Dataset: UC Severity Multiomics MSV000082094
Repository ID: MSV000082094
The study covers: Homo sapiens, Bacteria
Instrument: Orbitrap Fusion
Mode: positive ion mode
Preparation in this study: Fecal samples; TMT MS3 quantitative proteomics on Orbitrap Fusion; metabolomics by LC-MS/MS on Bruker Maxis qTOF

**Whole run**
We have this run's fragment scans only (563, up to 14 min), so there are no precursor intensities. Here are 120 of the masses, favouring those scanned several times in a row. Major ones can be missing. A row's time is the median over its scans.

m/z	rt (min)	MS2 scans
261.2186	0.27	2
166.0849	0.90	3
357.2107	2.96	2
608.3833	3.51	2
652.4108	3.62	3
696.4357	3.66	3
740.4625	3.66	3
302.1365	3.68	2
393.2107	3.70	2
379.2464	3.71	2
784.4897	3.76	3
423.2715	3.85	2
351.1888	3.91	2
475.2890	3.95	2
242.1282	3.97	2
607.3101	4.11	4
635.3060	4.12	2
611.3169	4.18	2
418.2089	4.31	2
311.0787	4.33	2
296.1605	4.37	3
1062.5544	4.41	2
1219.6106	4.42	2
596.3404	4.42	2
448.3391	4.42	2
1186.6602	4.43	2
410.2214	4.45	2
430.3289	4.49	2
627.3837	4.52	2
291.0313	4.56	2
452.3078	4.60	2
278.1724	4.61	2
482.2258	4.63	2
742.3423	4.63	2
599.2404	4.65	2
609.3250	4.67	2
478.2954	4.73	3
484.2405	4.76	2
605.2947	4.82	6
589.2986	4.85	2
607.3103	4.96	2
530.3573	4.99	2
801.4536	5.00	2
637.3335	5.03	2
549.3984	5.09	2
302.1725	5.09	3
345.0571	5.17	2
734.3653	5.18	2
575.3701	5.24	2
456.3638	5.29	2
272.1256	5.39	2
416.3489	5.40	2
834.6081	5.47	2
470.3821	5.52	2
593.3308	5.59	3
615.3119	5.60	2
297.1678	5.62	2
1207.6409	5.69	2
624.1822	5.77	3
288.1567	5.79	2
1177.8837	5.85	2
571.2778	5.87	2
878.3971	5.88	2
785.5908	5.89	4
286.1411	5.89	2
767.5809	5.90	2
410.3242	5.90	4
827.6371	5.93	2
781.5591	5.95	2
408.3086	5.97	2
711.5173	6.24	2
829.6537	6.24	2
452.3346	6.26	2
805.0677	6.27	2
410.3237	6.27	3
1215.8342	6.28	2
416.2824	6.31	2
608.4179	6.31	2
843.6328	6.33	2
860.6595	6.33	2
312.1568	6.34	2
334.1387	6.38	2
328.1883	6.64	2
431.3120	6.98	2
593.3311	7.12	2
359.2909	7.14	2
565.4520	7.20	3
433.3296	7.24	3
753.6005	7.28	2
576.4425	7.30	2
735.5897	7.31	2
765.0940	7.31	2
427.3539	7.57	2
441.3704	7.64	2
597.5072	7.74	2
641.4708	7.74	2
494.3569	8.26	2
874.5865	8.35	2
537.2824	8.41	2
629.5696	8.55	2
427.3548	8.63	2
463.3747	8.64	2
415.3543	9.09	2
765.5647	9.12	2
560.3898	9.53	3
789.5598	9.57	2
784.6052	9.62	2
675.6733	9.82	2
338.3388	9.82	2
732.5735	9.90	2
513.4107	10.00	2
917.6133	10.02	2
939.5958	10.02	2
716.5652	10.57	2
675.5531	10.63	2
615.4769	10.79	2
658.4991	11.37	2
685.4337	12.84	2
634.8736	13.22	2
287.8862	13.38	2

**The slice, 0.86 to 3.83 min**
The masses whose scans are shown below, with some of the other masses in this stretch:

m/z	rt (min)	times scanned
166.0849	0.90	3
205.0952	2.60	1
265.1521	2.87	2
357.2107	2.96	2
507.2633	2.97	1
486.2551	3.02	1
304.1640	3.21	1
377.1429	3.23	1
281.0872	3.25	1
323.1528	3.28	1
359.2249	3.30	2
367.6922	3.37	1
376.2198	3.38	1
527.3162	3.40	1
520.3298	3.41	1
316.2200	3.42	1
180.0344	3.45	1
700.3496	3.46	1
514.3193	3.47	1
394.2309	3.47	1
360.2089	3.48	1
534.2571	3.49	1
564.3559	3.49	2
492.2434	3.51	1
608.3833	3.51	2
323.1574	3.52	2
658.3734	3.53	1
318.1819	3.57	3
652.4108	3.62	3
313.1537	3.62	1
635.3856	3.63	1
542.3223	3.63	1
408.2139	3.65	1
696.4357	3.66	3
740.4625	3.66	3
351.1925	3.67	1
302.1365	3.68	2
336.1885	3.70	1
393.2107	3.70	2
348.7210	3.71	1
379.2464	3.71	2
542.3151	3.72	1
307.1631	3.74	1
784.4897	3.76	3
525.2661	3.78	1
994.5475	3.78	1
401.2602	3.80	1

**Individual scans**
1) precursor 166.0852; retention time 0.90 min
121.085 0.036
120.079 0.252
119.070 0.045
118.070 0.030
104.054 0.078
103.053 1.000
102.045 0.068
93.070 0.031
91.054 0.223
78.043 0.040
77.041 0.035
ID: Tentatively Phenylalanine, NC(Cc1ccccc1)C(=O)O (C9H11NO2, [M+H]+). Estimated probability 0.68.
Possible structures for C9H11NO2 [M+H]+ (probability): Phenylalanine, NC(Cc1ccccc1)C(=O)O, p=0.68 | other, p=0.32
Annotated peaks: 91.054: C7H7+ loss of C2H5NO2 | 103.053: C8H7+ loss of CH5NO2 | 120.079: C8H10N+ loss of CH2O2

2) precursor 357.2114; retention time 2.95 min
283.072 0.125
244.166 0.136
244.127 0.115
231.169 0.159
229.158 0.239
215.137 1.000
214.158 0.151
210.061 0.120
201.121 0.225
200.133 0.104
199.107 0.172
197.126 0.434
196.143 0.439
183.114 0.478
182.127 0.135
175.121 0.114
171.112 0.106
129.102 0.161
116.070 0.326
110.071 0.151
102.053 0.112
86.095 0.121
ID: Small ions: 116.070 C5H10NO2+, 102.053 C4H8NO2+, 86.095 C5H12N+. Formula: undetermined. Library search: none.

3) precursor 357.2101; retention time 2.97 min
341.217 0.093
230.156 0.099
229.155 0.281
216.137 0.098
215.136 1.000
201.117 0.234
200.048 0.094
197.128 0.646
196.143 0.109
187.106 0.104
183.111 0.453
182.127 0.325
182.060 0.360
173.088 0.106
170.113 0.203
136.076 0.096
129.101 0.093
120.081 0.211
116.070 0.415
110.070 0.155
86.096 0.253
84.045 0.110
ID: Small ions: 116.070 C5H10NO2+, 86.096 C5H12N+, 84.045 C4H6NO+. Commonly read as 86.096 (leucine or isoleucine immonium), though other structures fit. Formula: undetermined. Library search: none.

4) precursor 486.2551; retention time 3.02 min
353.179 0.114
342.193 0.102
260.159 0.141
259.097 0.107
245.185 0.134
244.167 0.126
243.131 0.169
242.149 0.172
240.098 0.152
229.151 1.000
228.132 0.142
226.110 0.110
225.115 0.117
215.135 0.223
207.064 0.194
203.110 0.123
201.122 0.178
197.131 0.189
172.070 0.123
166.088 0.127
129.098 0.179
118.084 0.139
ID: Small ions: 118.084 C5H12NO2+. Formula: undetermined. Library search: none.

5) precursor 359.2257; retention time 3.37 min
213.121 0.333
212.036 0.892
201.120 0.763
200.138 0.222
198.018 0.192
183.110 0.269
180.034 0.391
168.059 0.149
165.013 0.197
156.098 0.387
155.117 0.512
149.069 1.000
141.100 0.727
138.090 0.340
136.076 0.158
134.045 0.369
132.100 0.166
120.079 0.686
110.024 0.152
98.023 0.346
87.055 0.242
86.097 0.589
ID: C16H31N4O5+; most likely C16H30N4O5 as [M+H]+. No structure assigned. This scan alone may not settle the call. Estimated probability 0.82.
Annotated peaks: 86.097: C5H12N+ | 87.055: C3H7N2O+ | 98.023: C4H4NO2+ | 110.024: C5H4NO2+ | 120.079: C8H10N+ | 132.100: C6H14NO2+ | 134.045: C4H8NO4+ | 136.076: C8H10NO+ | 138.090: C8H12NO+ | 141.100: C7H13N2O+ | 149.069: C8H9N2O+ | 155.117: C8H15N2O+ | 168.059: C3H10N3O5+ | 200.138: C9H18N3O2+ | 201.120: C9H17N2O3+ | 213.121: C10H17N2O3+

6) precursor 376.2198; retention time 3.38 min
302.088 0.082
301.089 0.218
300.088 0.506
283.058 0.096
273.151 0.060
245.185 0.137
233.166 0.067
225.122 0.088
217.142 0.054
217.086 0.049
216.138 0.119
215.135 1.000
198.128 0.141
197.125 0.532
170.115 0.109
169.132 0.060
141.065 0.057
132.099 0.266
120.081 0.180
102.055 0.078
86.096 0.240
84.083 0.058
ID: Small ions: 102.055 C4H8NO2+, 86.096 C5H12N+. Commonly read as 86.096 (leucine or isoleucine immonium), though other structures fit. Formula: undetermined. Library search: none.

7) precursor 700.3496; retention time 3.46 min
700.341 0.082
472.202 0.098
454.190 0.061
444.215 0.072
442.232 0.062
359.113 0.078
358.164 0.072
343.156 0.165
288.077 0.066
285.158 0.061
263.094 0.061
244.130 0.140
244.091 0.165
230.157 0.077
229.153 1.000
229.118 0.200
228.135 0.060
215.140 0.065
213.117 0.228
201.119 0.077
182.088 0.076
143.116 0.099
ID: Formula: undetermined. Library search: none.

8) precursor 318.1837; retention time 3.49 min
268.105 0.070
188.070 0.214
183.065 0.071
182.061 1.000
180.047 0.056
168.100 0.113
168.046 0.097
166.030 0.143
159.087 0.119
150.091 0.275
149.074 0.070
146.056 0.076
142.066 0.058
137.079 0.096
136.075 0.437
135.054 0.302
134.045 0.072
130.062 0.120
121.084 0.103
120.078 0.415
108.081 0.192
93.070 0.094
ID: Small ions: 121.084 C5H13O3+, 108.081 C7H10N+, 93.070 C7H9+. Formula: undetermined. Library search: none.

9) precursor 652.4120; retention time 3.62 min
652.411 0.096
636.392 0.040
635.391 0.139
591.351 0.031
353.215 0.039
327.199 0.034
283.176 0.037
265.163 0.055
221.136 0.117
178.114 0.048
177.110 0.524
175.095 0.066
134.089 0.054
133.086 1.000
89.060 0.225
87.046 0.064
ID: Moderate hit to HO-PEG14-OH, OCCOCCOCCOCCOCCOCCOCCOCCOCCOCCOCCOCCOCCOCCO; C28H58O15 as [M+NH4]+. The formula is firmer than the structure.
Annotated peaks: 89.060: C4H9O2+ | 133.086: C6H13O3+ | 175.095: C8H15O4+ | 177.110: C8H17O4+ | 221.136: C10H21O5+ | 353.215: C16H33O8+ | 652.411: precursor

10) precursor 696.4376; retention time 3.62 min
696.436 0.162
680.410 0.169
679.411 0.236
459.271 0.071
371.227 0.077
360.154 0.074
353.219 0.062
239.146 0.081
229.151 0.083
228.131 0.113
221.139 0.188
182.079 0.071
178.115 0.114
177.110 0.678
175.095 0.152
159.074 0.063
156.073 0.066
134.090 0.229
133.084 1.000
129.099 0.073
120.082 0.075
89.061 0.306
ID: [M+NH4]+ of C30H62O16, probably HO-PEG15-OH, OCCOCCOCCOCCOCCOCCOCCOCCOCCOCCOCCOCCOCCOCCOCCO. Estimated probability 0.85. Class: Organooxygen compounds.
Possible structures for C30H62O16 [M+NH4]+ (probability): HO-PEG15-OH, OCCOCCOCCOCCOCCOCCOCCOCCOCCOCCOCCOCCOCCOCCOCCO, p=0.85 | other, p=0.15
Annotated peaks: 89.061: C4H9O2+ (*CCOCCO) | 133.084: C6H13O3+ (*CCOCCOCCO) | 175.095: C8H15O4+ | 177.110: C8H17O4+ (*CCOCCOCCOCCO) | 182.079: C9H12NO3+ | 221.139: C10H21O5+ (*CCOCCOCCOCCOCCO) | 239.146: C10H23O6+ (*OCCOCCOCCOCCOCCO) | 679.411: C30H63O16+ loss of NH3 | 696.436: precursor

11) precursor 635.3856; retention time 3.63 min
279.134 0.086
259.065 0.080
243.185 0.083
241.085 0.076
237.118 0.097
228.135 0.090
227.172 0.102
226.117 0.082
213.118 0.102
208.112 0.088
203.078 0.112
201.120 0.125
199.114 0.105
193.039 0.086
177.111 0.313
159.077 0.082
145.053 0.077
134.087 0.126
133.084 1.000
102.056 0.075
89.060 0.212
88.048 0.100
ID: Appears at about the same time as scan 9, and the two masses fit one molecule, C28H58O15, as [M+NH4]+ there and [M+H]+ here. Tentatively HO-PEG14-OH, OCCOCCOCCOCCOCCOCCOCCOCCOCCOCCOCCOCCOCCOCCO (C28H58O15, [M+H]+). Estimated probability 0.61. Class: Organooxygen compounds. This scan alone may not settle the call.
Possible structures for C28H58O15 [M+H]+ (probability): HO-PEG14-OH, OCCOCCOCCOCCOCCOCCOCCOCCOCCOCCOCCOCCOCCOCCO, p=0.61 | other, p=0.39
Annotated peaks: 89.060: C4H9O2+ | 133.084: C6H13O3+ | 159.077: C11H11O+ | 177.111: C8H17O4+ | 241.085: C15H13O3+ | 259.065: C7H15O10+ | 279.134: C19H19O2+

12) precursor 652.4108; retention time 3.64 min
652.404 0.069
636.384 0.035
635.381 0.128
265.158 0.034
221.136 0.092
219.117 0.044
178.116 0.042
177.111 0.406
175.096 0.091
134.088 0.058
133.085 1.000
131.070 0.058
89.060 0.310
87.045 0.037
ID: C28H58O15, [M+NH4]+: HO-PEG14-OH or an isomer (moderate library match). OCCOCCOCCOCCOCCOCCOCCOCCOCCOCCOCCOCCOCCOCCO.
Annotated peaks: 87.045: C4H7O2+ | 89.060: C4H9O2+ | 131.070: C6H11O3+ | 133.085: C6H13O3+ | 175.096: C8H15O4+ | 177.111: C8H17O4+ | 219.117: C17H15+ | 221.136: C10H21O5+ | 652.404: precursor

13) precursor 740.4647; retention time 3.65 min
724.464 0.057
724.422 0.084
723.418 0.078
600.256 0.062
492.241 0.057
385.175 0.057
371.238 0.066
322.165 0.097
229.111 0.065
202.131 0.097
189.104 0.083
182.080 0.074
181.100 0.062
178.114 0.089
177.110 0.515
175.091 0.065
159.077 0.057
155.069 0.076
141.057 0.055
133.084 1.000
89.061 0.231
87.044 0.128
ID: Likely HO-PEG16-OH, OCCOCCOCCOCCOCCOCCOCCOCCOCCOCCOCCOCCOCCOCCOCCOCCO or a close isomer (C32H66O17, [M+NH4]+). Estimated probability 0.76.
Possible structures for C32H66O17 [M+NH4]+ (probability): HO-PEG16-OH, OCCOCCOCCOCCOCCOCCOCCOCCOCCOCCOCCOCCOCCOCCOCCOCCO, p=0.47 | other, p=0.53
Annotated peaks: 87.044: C4H7O2+ | 89.061: C4H9O2+ | 133.084: C6H13O3+ | 155.069: C8H11O3+ | 177.110: C8H17O4+ | 181.100: C14H13+ | 182.080: C9H12NO3+ | 322.165: C17H24NO5+ | 385.175: C26H25O3+ | 724.422: C31H66NO17+ loss of CH4

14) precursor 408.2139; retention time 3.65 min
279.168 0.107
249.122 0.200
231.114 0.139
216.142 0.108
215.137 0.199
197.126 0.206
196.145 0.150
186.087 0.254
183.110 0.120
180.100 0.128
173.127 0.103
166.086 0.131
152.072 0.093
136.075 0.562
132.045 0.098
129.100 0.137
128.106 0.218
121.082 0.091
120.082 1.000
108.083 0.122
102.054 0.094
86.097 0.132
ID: Best ion formula, uncertain: C20H30N3O6+. This scan alone may not settle the call. Estimated probability 0.69.
Possible structures for C20H29N3O6 [M+H]+ (probability): Glu-Leu-Phe, CC(C)CC(NC(=O)C(N)CCC(=O)O)C(=O)NC(Cc1ccccc1)C(=O)O, p=0.10 | Glu-Ile-Phe, CCC(C)C(NC(=O)C(N)CCC(=O)O)C(=O)NC(Cc1ccccc1)C(=O)O, p=0.07 | Phe-Leu-Glu, CC(C)CC(NC(=O)C(N)Cc1ccccc1)C(=O)NC(CCC(=O)O)C(=O)O, p=0.04 | Phe-Glu-Leu, CC(C)CC(NC(=O)C(CCC(=O)O)NC(=O)C(N)Cc1ccccc1)C(=O)O, p=0.03 | Glu-Phe-Leu, CC(C)CC(NC(=O)C(Cc1ccccc1)NC(=O)C(N)CCC(=O)O)C(=O)O, p=0.03 | other, p=0.73
Annotated peaks: 86.097: C5H12N+ | 102.054: C4H8NO2+ | 128.106: C7H14NO+ | 129.100: C6H13N2O+ | 132.045: C8H6NO+ | 136.075: C8H10NO+ | 166.086: C9H12NO2+ | 173.127: C8H17N2O2+ | 180.100: C10H14NO2+ | 183.110: C9H15N2O2+ | 197.126: C10H17N2O2+ | 215.137: C10H19N2O3+ | 231.114: C18H15+ | 249.122: C13H17N2O3+ | 279.168: C15H23N2O3+

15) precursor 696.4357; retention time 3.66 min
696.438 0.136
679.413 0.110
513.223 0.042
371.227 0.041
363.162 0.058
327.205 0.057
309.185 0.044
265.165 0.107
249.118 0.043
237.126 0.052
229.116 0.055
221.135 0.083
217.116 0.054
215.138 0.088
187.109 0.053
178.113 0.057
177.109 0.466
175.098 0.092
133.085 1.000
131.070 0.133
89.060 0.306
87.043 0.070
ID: [M+NH4]+ of C30H62O16, probably HO-PEG15-OH, OCCOCCOCCOCCOCCOCCOCCOCCOCCOCCOCCOCCOCCOCCOCCO. Estimated probability 0.85.
Possible structures for C30H62O16 [M+NH4]+ (probability): HO-PEG15-OH, OCCOCCOCCOCCOCCOCCOCCOCCOCCOCCOCCOCCOCCOCCOCCO, p=0.85 | other, p=0.15
Annotated peaks: 87.043: C4H7O2+ | 89.060: C4H9O2+ (*CCOCCO) | 131.070: C6H11O3+ | 133.085: C6H13O3+ (*CCOCCOCCO) | 177.109: C8H17O4+ (*CCOCCOCCOCCO) | 187.109: C13H15O+ | 221.135: C10H21O5+ (*CCOCCOCCOCCOCCO) | 237.126: C17H17O+ | 265.165: C12H25O6+ (*CCOCCOCCOCCOCCOCCO) | 309.185: C21H25O2+ | 327.205: C25H27+ | 363.162: C16H27O9+ | 371.227: C16H35O9+ (*OCCOCCOCCOCCOCCOCCOCCOCCO) | 679.413: C30H63O16+ loss of NH3 | 696.438: precursor

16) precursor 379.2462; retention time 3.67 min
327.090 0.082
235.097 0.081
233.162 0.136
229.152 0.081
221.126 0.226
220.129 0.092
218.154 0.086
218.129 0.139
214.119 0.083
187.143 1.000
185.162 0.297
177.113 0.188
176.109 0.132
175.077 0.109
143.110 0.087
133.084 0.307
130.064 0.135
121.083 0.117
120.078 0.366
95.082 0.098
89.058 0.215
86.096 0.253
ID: Small ions: 89.058 C4H9O2+, 86.096 C5H12N+. Commonly read as 89.058 (polyethylene glycol unit), 86.096 (leucine or isoleucine immonium), though other structures fit. Formula: undetermined. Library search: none.

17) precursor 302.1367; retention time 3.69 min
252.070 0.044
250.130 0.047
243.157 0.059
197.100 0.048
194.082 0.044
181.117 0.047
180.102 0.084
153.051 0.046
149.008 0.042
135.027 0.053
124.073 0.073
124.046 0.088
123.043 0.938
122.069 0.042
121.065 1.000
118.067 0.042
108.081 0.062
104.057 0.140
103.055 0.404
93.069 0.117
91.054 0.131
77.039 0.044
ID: Composition C17H20NO4+; not identified further. Estimated probability 0.94.
Annotated peaks: 77.039: C6H5+ | 91.054: C7H7+ | 93.069: C7H9+ | 108.081: C7H10N+ | 121.065: C8H9O+ | 123.043: C7H7O2+ | 124.073: C7H10NO+ | 180.102: C10H14NO2+ | 194.082: C10H12NO3+

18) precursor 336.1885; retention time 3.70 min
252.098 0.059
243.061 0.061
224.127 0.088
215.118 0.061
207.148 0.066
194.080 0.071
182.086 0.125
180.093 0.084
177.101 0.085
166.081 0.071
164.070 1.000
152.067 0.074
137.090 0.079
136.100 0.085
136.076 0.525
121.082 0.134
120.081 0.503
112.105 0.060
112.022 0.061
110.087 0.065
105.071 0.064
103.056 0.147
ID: C17H26N3O4+; most likely C17H25N3O4 as [M+H]+. No structure assigned. This scan alone may not settle the call. Estimated probability 0.78.
Possible structures for C17H25N3O4 [M+H]+ (probability): Phe-Gly-Ile, CCC(C)C(NC(=O)CNC(=O)C(N)Cc1ccccc1)C(=O)O, p=0.15 | Phe-Gly-Leu, CC(C)CC(NC(=O)CNC(=O)C(N)Cc1ccccc1)C(=O)O, p=0.08 | Phe-Ile-Gly, CCC(C)C(NC(=O)C(N)Cc1ccccc1)C(=O)NCC(=O)O, p=0.05 | Phe-Ala-Val, CC(NC(=O)C(N)Cc1ccccc1)C(=O)NC(C(=O)O)C(C)C, p=0.05 | Phe-Leu-Gly, CC(C)CC(NC(=O)C(N)Cc1ccccc1)C(=O)NCC(=O)O, p=0.04 | other, p=0.63
Annotated peaks: 105.071: C8H9+ | 120.081: C8H10N+ | 136.076: C8H10NO+ | 137.090: C4H13N2O3+ | 152.067: C3H10N3O4+ | 164.070: C9H10NO2+ | 166.081: C4H12N3O4+ | 177.101: C10H13N2O+ | 194.080: C10H12NO3+ | 207.148: C12H19N2O+ | 215.118: C13H15N2O+ | 224.127: C12H18NO3+ | 252.098: C11H14N3O4+ loss of C6H12

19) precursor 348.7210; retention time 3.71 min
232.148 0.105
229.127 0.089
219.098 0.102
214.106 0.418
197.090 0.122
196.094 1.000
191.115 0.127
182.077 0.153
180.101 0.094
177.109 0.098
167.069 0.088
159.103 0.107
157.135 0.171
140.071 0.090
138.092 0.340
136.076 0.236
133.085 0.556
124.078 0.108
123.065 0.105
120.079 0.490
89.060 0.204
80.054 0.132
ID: Small ions: 140.071 C7H10NO2+, 138.092 C8H12NO+, 89.060 C4H9O2+. Commonly read as 89.060 (polyethylene glycol unit), though other structures fit. Formula: undetermined. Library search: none.

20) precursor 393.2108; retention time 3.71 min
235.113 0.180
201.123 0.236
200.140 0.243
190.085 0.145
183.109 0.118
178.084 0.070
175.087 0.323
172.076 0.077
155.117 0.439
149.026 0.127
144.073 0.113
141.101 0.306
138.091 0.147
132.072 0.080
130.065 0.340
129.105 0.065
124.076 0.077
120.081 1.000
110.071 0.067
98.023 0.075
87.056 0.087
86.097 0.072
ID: C19H29N4O5+; most likely C19H28N4O5 as [M+H]+. No structure assigned. This scan alone may not settle the call. Estimated probability 0.75.
Possible structures for C19H28N4O5 [M+H]+ (probability): Leu-Asn-Phe, CC(C)CC(N)C(=O)NC(CC(N)=O)C(=O)NC(Cc1ccccc1)C(=O)O, p=0.06 | Asn-Leu-Phe, CC(C)CC(NC(=O)C(N)CC(N)=O)C(=O)NC(Cc1ccccc1)C(=O)O, p=0.05 | Asn-Ile-Phe, CCC(C)C(NC(=O)C(N)CC(N)=O)C(=O)NC(Cc1ccccc1)C(=O)O, p=0.04 | other, p=0.85
Annotated peaks: 86.097: C5H12N+ | 87.056: C3H7N2O+ | 98.023: C4H4NO2+ | 110.071: C5H8N3+ | 120.081: C8H10N+ | 124.076: C7H10NO+ | 130.065: C9H8N+ | 138.091: C8H12NO+ | 141.101: C7H13N2O+ | 155.117: C8H15N2O+ | 172.076: C11H10NO+ | 175.087: C10H11N2O+ | 183.109: C4H15N4O4+ | 190.085: C11H12NO2+ | 200.140: C14H18N+ | 201.123: C9H17N2O3+ | 235.113: C17H15O+

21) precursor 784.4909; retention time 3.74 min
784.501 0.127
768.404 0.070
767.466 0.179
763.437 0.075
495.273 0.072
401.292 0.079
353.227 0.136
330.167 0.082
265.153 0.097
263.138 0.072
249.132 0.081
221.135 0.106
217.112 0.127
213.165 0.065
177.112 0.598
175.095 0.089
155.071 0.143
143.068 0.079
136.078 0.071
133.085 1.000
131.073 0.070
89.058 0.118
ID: [M+NH4]+ of C34H70O18, probably HO-PEG17-OH, OCCOCCOCCOCCOCCOCCOCCOCCOCCOCCOCCOCCOCCOCCOCCOCCOCCO. Estimated probability 0.78.
Possible structures for C34H70O18 [M+NH4]+ (probability): HO-PEG17-OH, OCCOCCOCCOCCOCCOCCOCCOCCOCCOCCOCCOCCOCCOCCOCCOCCOCCO, p=0.78 | other, p=0.22
Annotated peaks: 89.058: C4H9O2+ (*CCOCCO) | 133.085: C6H13O3+ (*CCOCCOCCO) | 143.068: C7H11O3+ | 155.071: C8H11O3+ | 175.095: C8H15O4+ | 177.112: C8H17O4+ (*CCOCCOCCOCCO) | 221.135: C10H21O5+ (*CCOCCOCCOCCOCCO) | 249.132: C11H21O6+ | 330.167: C19H24NO4+ | 767.466: C34H71O18+ loss of NH3

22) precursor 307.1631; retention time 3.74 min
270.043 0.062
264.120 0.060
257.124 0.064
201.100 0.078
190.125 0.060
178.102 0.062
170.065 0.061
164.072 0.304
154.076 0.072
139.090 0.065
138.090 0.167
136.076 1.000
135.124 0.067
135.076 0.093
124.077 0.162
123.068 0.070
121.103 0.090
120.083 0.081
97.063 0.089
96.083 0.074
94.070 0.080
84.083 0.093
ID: Best ion formula, uncertain: C16H23N2O4+. This scan alone may not settle the call. Estimated probability 0.86.
Annotated peaks: 97.063: C6H9O+ | 135.076: C4H11N2O3+ | 136.076: C8H10NO+ | 138.090: C8H12NO+ | 201.100: C12H13N2O+ | 257.124: C15H17N2O2+ | 264.120: C14H18NO4+ loss of C2H5N

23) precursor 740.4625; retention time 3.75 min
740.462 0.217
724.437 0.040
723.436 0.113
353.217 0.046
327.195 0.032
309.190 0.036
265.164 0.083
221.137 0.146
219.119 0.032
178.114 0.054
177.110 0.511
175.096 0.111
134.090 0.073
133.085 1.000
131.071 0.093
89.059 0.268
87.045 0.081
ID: Likely HO-PEG16-OH, OCCOCCOCCOCCOCCOCCOCCOCCOCCOCCOCCOCCOCCOCCOCCOCCO or a close isomer (C32H66O17, [M+NH4]+). Estimated probability 0.73.
Possible structures for C32H66O17 [M+NH4]+ (probability): HO-PEG16-OH, OCCOCCOCCOCCOCCOCCOCCOCCOCCOCCOCCOCCOCCOCCOCCOCCO, p=0.40 | other, p=0.60
Annotated peaks: 89.059: C4H9O2+ | 131.071: C6H11O3+ | 133.085: C6H13O3+ | 175.096: C8H15O4+ | 177.110: C8H17O4+ | 221.137: C10H21O5+ | 265.164: C12H25O6+ | 723.436: C32H67O17+ loss of NH3 | 740.462: precursor

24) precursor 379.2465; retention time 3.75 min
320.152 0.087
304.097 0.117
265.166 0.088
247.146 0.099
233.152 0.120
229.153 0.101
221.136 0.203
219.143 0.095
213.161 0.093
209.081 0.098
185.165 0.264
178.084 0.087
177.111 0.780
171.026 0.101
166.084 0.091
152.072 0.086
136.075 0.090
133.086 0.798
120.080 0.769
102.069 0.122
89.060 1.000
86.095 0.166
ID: Small ions: 120.080 C8H10N+, 89.060 C4H9O2+, 86.095 C5H12N+. Commonly read as 120.080 (phenylalanine immonium), 89.060 (polyethylene glycol unit), 86.095 (leucine or isoleucine immonium), though other structures fit. Formula: undetermined. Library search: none.

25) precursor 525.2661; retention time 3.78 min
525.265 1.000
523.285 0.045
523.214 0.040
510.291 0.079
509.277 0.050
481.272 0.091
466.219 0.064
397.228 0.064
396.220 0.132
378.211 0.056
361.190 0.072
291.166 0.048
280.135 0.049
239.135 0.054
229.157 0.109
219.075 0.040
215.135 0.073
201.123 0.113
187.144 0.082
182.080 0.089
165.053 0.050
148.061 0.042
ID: Mass differences fit CO2 to 481.272, C5H7NO3 to 396.220. Formula: undetermined. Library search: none.

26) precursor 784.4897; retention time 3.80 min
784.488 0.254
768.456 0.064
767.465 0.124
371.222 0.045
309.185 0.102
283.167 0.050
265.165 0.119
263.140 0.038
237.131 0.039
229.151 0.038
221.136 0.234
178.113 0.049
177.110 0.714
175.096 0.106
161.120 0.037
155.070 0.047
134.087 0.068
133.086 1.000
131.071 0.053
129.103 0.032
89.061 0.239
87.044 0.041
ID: Likely HO-PEG17-OH, OCCOCCOCCOCCOCCOCCOCCOCCOCCOCCOCCOCCOCCOCCOCCOCCOCCO or a close isomer (C34H70O18, [M+NH4]+). Estimated probability 0.72.
Possible structures for C34H70O18 [M+NH4]+ (probability): HO-PEG17-OH, OCCOCCOCCOCCOCCOCCOCCOCCOCCOCCOCCOCCOCCOCCOCCOCCOCCO, p=0.34 | other, p=0.66
Annotated peaks: 87.044: C4H7O2+ | 131.071: C6H11O3+ | 133.086: C6H13O3+ | 155.070: C8H11O3+ | 175.096: C8H15O4+ | 177.110: C8H17O4+ | 221.136: C10H21O5+ | 283.167: C19H23O2+ | 309.185: C21H25O2+ | 767.465: C34H71O18+ loss of NH3 | 768.456: C33H70NO18+ loss of CH4 | 784.488: precursor

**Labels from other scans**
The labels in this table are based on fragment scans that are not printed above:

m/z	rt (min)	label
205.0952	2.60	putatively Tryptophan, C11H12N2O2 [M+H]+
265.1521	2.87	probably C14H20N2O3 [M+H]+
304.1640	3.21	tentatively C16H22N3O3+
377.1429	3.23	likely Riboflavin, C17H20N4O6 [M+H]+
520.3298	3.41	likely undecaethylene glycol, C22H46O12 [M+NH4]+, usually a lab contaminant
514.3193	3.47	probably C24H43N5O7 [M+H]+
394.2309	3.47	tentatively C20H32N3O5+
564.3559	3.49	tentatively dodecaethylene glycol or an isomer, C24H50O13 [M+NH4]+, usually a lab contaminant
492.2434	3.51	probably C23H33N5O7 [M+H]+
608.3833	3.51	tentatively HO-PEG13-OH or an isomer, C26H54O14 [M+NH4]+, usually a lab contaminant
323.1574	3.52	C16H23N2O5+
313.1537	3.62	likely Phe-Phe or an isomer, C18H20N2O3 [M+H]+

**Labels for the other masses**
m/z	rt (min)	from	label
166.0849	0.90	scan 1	tentatively Phenylalanine, C9H11NO2 [M+H]+
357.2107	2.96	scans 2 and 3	not assigned
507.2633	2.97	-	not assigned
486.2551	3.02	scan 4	not assigned
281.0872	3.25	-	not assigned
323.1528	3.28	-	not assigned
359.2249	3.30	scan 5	probably C16H30N4O5 [M+H]+
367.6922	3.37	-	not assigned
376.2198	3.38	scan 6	not assigned
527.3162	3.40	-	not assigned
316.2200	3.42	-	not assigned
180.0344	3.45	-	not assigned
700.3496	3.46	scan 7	not assigned
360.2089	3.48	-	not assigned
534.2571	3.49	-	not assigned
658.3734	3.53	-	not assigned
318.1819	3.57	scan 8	not assigned
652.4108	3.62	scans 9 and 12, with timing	probably [M+NH4]+ of the molecule that gives 635.3856 (tentatively HO-PEG14-OH), usually a lab contaminant
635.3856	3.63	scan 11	tentatively HO-PEG14-OH, C28H58O15 [M+H]+, usually a lab contaminant
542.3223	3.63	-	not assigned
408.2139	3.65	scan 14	tentatively C20H30N3O6+
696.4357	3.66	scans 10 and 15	likely HO-PEG15-OH, C30H62O16 [M+NH4]+, usually a lab contaminant
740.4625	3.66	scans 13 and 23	likely HO-PEG16-OH or an isomer, C32H66O17 [M+NH4]+, usually a lab contaminant
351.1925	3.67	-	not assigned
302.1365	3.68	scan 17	C17H20NO4+
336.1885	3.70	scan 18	probably C17H25N3O4 [M+H]+
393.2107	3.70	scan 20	probably C19H28N4O5 [M+H]+
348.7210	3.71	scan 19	not assigned
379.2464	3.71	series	likely a PEG-type polymer or detergent, in a series 44.026 Da apart in neutral mass
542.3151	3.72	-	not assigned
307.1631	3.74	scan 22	tentatively C16H23N2O4+
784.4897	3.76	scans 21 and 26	likely HO-PEG17-OH, C34H70O18 [M+NH4]+, usually a lab contaminant
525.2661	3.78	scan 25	not assigned
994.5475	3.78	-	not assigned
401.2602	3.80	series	likely a PEG-type polymer or detergent, in a series 44.026 Da apart in neutral mass

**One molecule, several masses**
- At 3.63 min, 2 masses probably come from one molecule, tentatively HO-PEG14-OH (C28H58O15), usually a lab contaminant: 635.3856 [M+H]+ and 652.4108 [M+NH4]+.